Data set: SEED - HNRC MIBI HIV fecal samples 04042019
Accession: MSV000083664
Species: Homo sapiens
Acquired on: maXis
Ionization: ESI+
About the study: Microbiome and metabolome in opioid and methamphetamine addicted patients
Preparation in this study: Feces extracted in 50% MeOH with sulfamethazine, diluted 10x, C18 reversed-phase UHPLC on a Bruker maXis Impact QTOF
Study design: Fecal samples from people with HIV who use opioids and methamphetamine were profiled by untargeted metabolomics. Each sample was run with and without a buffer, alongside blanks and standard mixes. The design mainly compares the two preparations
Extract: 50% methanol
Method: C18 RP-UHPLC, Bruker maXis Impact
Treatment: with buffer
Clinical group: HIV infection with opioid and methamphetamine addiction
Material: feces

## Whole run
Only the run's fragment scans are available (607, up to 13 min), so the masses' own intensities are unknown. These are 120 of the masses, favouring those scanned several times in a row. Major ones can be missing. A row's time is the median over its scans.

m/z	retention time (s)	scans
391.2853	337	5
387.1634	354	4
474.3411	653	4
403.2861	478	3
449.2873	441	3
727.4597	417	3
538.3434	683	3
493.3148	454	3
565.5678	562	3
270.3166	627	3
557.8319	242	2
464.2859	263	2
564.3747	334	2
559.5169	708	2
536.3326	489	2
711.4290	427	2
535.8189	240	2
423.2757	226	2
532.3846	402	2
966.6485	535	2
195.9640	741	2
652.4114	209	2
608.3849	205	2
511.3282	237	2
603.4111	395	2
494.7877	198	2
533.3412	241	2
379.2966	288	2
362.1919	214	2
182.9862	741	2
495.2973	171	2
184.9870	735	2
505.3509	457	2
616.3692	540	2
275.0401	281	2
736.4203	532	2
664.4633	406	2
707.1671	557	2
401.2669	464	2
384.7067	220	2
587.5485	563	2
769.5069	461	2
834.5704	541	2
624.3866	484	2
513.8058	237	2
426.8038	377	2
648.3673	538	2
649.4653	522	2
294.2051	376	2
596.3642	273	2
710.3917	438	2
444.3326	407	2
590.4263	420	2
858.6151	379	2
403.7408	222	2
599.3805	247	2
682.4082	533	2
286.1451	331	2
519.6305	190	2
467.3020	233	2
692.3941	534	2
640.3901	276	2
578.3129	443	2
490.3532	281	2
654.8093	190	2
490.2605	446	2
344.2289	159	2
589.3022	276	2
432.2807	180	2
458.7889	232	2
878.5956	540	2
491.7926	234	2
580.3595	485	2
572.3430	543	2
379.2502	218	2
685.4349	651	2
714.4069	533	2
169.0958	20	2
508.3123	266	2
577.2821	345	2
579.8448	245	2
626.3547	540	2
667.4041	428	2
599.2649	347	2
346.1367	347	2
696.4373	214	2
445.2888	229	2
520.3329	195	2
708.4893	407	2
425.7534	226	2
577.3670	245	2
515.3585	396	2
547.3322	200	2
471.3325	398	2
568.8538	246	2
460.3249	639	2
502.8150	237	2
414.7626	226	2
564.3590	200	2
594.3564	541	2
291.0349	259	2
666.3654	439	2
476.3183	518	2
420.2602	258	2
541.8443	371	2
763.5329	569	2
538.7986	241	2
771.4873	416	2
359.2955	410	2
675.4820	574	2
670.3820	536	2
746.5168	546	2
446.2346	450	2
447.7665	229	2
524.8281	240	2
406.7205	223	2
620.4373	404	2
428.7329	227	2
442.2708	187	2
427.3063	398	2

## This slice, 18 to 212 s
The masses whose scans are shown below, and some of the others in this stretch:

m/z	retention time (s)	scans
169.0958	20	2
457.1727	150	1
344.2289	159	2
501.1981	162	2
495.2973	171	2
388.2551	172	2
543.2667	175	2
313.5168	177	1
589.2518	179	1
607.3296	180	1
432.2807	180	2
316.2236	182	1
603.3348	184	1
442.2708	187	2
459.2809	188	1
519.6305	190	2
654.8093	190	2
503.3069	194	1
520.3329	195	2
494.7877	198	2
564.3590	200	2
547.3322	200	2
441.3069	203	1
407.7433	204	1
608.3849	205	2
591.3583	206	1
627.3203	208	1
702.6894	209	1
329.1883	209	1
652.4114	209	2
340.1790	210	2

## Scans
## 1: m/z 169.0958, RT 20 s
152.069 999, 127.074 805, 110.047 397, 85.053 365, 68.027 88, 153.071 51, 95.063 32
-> Tentatively 2-(4,6-diamino-1,3,5-triazin-2-yl)guanidine, NC(N)=Nc1nc(N)nc(N)n1 (C4H8N8, [M+H]+).
Ranked candidates for C4H8N8 [M+H]+: 2-(4,6-diamino-1,3,5-triazin-2-yl)guanidine, NC(N)=Nc1nc(N)nc(N)n1, p=67%; other, p=33%

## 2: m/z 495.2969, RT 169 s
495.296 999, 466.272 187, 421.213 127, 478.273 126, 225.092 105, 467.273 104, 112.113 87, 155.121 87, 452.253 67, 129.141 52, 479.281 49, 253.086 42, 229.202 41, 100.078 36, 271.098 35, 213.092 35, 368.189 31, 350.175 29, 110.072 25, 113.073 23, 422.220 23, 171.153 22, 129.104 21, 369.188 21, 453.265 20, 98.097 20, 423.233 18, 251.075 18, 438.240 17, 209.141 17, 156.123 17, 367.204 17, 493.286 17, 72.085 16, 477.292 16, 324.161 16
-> Likely formula C28H38N4O4 ([M+H]+, ion C28H39N4O4+). Likely class: Macrolactams.
Peak assignments: 495.296 precursor; 478.273 C28H36N3O4+ loss of NH3; 477.292 C28H37N4O3+ loss of H2O; 466.272 C27H36N3O4+ loss of CH3N; 438.240 C25H32N3O4+ loss of C3H7N; 423.233 C25H31N2O4+ loss of C3H8N2; 421.213 C25H29N2O4+ loss of C3H10N2; 369.188 C26H25O2+; 368.189 C22H26NO4+; 367.204 C22H27N2O3+; 350.175 C22H24NO3+; 324.161 C20H22NO3+; 271.098 C16H15O4+; 225.092 C15H13O2+; 213.092 C14H13O2+; 209.141 C10H17N4O+; 129.104 C6H13N2O+; 113.073 C5H9N2O+; 112.113 C7H14N+; 110.072 C5H8N3+; 98.097 C6H12N+
Ranked candidates for C28H38N4O4 [M+H]+: O=C1CC2NCCCNCCCCN(CCCN1)C(=O)CCc1ccc(O)c(c1)Oc1ccc2cc1 (in silico), p=17%; other, p=83%

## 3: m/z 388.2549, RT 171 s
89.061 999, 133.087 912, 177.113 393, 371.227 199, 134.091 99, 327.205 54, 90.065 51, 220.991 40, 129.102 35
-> [M+NH4]+ of C16H34O9, probably Octaethylene glycol, OCCOCCOCCOCCOCCOCCOCCOCCO. Likely class: Organooxygen compounds.
Peak assignments: 327.205 C14H31O8+ (piece *OCCOCCOCCOCCOCCOCCOCCO); 177.113 C8H17O4+ (piece *CCOCCOCCOCCO); 89.061 C4H9O2+ (piece *CCOCCO)
Ranked candidates for C16H34O9 [M+NH4]+: Octaethylene glycol, OCCOCCOCCOCCOCCOCCOCCOCCO, p=89%; other, p=11%

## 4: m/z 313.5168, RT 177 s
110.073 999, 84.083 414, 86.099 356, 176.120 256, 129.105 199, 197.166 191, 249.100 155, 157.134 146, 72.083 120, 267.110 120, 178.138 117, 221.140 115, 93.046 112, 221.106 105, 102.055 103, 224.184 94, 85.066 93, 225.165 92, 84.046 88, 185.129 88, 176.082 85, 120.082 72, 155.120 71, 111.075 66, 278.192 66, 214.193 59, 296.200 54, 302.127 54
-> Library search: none. No confident formula. Low-mass fragments fit 102.055 C4H8NO2+, 85.066 C5H9O+, 84.046 C4H6NO+.

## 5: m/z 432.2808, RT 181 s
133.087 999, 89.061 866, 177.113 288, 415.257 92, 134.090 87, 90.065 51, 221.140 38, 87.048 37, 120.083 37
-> [M+NH4]+ of C18H38O10, probably Nonaethylene glycol, OCCOCCOCCOCCOCCOCCOCCOCCOCCO. Likely class: Organooxygen compounds.
Peak assignments: 415.257 C18H39O10+ loss of NH3; 177.113 C8H17O4+ (piece *CCOCCOCCOCCO); 89.061 C4H9O2+ (piece *CCOCCO)
Ranked candidates for C18H38O10 [M+NH4]+: Nonaethylene glycol, OCCOCCOCCOCCOCCOCCOCCOCCOCCO, p=87%; other, p=13%

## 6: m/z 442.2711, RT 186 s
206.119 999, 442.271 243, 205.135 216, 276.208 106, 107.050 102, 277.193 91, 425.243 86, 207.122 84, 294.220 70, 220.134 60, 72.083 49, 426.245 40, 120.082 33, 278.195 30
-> Likely formula C25H35N3O4 ([M+H]+, ion C25H36N3O4+).
Peak assignments: 442.271 precursor; 294.220 C16H28N3O2+; 277.193 C16H25N2O2+; 276.208 C16H26N3O+; 220.134 C13H18NO2+; 206.119 C12H16NO2+; 205.135 C12H17N2O+; 107.050 C7H7O+
Ranked candidates for C25H35N3O4 [M+H]+: NCCCCN(CCCNC(=O)CCc1ccc(O)cc1)C(=O)CCc1ccc(O)cc1 (in silico), p=11%; O=C(CCc1ccc(O)cc1)NCCCCNCCCNC(=O)CCc1ccc(O)cc1 (in silico), p=5%; other, p=84%

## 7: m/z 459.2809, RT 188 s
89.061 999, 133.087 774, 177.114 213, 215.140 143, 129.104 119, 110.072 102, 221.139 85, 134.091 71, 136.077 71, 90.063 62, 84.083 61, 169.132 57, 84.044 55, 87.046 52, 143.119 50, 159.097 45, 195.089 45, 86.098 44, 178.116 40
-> [M+H]+ of C20H42O11, probably decaethylene glycol, OCCOCCOCCOCCOCCOCCOCCOCCOCCOCCO. This scan alone may not settle the call.
Peak assignments: 221.139 C10H21O5+ (piece *CCOCCOCCOCCOCCO); 195.089 C7H15O6+; 177.114 C8H17O4+ (piece *CCOCCOCCOCCO); 89.061 C4H9O2+ (piece *CCOCCO)
Ranked candidates for C20H42O11 [M+H]+: decaethylene glycol, OCCOCCOCCOCCOCCOCCOCCOCCOCCOCCO, p=75%; other, p=25%

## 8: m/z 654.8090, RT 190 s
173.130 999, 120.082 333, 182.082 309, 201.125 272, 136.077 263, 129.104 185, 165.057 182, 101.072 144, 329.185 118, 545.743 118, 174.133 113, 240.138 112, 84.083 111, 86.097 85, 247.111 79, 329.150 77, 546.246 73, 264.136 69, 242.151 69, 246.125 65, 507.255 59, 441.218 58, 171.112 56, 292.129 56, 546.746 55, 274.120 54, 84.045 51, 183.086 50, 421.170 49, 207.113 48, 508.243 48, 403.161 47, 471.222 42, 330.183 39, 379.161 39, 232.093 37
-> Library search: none. No confident formula. Low-mass fragments fit 120.082 C8H10N+, 101.072 C4H9N2O+, 86.097 C5H12N+, 84.045 C4H6NO+. Possible markers: 120.082 (phenylalanine immonium).

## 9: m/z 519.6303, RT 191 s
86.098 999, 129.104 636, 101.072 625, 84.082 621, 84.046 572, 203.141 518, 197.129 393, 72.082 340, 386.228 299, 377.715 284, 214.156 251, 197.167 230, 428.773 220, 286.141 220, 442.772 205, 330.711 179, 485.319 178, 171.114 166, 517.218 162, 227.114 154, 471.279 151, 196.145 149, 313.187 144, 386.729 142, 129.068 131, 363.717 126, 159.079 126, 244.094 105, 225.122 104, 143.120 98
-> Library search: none. No confident formula. Low-mass fragments fit 143.120 C7H15N2O+, 101.072 C4H9N2O+, 86.098 C5H12N+, 84.082 C5H10N+, 84.046 C4H6NO+, 72.082 C4H10N+. Possible markers: 86.098 (leucine or isoleucine immonium), 84.082 (lysine or pipecolate immonium), 84.046 (glutamate or glutamine fragment).

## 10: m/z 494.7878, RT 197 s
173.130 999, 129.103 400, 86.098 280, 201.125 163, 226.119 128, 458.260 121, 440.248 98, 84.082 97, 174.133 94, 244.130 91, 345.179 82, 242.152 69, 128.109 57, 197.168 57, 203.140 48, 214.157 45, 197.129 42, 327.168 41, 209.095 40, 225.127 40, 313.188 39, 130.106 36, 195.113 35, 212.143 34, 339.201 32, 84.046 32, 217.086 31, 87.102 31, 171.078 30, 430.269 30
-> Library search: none. No confident formula. Low-mass fragments fit 86.098 C5H12N+, 84.082 C5H10N+. Possible markers: 86.098 (leucine or isoleucine immonium).

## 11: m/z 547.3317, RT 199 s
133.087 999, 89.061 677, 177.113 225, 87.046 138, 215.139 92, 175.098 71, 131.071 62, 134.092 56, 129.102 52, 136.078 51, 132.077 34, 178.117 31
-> [M+H]+ of C24H50O13, probably dodecaethylene glycol, OCCOCCOCCOCCOCCOCCOCCOCCOCCOCCOCCOCCO. Likely class: Organooxygen compounds.
Peak assignments: 177.113 C8H17O4+ (piece *CCOCCOCCOCCO); 175.098 C8H15O4+; 131.071 C6H11O3+; 89.061 C4H9O2+ (piece *CCOCCO); 87.046 C4H7O2+
Ranked candidates for C24H50O13 [M+H]+: dodecaethylene glycol, OCCOCCOCCOCCOCCOCCOCCOCCOCCOCCOCCOCCO, p=82%; other, p=18%

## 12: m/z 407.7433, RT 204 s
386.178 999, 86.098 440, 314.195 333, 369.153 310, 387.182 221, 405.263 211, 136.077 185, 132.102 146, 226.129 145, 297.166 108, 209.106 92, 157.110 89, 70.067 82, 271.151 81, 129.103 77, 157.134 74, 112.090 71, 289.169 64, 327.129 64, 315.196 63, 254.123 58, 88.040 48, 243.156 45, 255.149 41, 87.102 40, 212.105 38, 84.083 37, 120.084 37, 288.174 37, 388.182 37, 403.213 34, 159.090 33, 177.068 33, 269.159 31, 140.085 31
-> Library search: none. No confident formula. Low-mass fragments fit 86.098 C5H12N+, 70.067 C4H8N+. Possible markers: 86.098 (leucine or isoleucine immonium).

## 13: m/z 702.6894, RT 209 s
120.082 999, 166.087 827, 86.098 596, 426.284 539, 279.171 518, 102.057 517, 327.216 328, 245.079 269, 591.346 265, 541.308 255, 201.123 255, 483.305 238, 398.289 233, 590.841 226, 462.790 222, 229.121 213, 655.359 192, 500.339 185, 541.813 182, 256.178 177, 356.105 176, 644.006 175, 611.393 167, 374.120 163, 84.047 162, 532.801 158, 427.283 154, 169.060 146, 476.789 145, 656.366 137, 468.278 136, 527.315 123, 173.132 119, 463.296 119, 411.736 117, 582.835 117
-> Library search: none. No confident formula. Low-mass fragments fit 120.082 C8H10N+, 102.057 C4H8NO2+, 86.098 C5H12N+. Possible markers: 120.082 (phenylalanine immonium), 86.098 (leucine or isoleucine immonium).

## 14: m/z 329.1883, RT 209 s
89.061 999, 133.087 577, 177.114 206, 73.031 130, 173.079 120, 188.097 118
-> Likely formula C19H24N2O3 ([M+H]+, ion C19H25N2O3+). This scan alone may not settle the call.

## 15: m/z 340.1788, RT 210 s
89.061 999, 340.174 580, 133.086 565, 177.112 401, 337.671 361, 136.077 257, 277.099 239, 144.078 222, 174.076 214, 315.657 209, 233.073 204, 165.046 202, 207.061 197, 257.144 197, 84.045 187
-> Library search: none. No confident formula. Low-mass fragments fit 89.061 C4H9O2+, 84.045 C4H6NO+. Possible markers: 89.061 (polyethylene glycol unit), 84.045 (glutamate or glutamine fragment).

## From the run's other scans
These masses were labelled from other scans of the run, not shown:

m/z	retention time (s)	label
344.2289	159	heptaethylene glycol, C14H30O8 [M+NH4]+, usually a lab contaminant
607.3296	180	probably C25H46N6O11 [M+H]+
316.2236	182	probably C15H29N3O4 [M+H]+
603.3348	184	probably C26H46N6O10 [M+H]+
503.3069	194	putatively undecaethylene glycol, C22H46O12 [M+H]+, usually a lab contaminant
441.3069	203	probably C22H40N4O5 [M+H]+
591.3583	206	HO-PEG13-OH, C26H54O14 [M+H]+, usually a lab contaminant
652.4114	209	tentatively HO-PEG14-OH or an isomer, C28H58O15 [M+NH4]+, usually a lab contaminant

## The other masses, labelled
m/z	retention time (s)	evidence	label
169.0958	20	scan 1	tentatively 2-(4,6-diamino-1,3,5-triazin-2-yl)guanidine, C4H8N8 [M+H]+
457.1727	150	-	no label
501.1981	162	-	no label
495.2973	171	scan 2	probably C28H38N4O4 [M+H]+
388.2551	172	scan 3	likely Octaethylene glycol, C16H34O9 [M+NH4]+, usually a lab contaminant
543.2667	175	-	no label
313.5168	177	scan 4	no label
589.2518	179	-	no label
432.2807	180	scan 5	likely Nonaethylene glycol, C18H38O10 [M+NH4]+, usually a lab contaminant
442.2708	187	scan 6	probably C25H35N3O4 [M+H]+
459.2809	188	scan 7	likely decaethylene glycol, C20H42O11 [M+H]+, usually a lab contaminant
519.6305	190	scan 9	no label
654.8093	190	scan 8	no label
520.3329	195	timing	probably [M+NH4]+ of the molecule that gives 503.3069 (putatively undecaethylene glycol), usually a lab contaminant
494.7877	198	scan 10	no label
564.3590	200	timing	probably [M+NH4]+ of the molecule that gives 547.3322 (likely dodecaethylene glycol), usually a lab contaminant
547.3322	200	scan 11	likely dodecaethylene glycol, C24H50O13 [M+H]+, usually a lab contaminant
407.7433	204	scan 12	no label
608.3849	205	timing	probably [M+NH4]+ of the molecule that gives 591.3583 (HO-PEG13-OH), usually a lab contaminant
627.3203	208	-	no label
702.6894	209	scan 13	no label
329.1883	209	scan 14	probably C19H24N2O3 [M+H]+
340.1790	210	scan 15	no label

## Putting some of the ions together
- At 194 s, 2 masses probably come from one molecule, putatively undecaethylene glycol (C22H46O12), usually a lab contaminant: 503.3069 [M+H]+ and 520.3329 [M+NH4]+.
- At 200 s, 2 masses probably come from one molecule, likely dodecaethylene glycol (C24H50O13), usually a lab contaminant: 547.3322 [M+H]+ and 564.3590 [M+NH4]+.
- At 206 s, 2 masses probably come from one molecule, HO-PEG13-OH (C26H54O14), usually a lab contaminant: 591.3583 [M+H]+ and 608.3849 [M+NH4]+.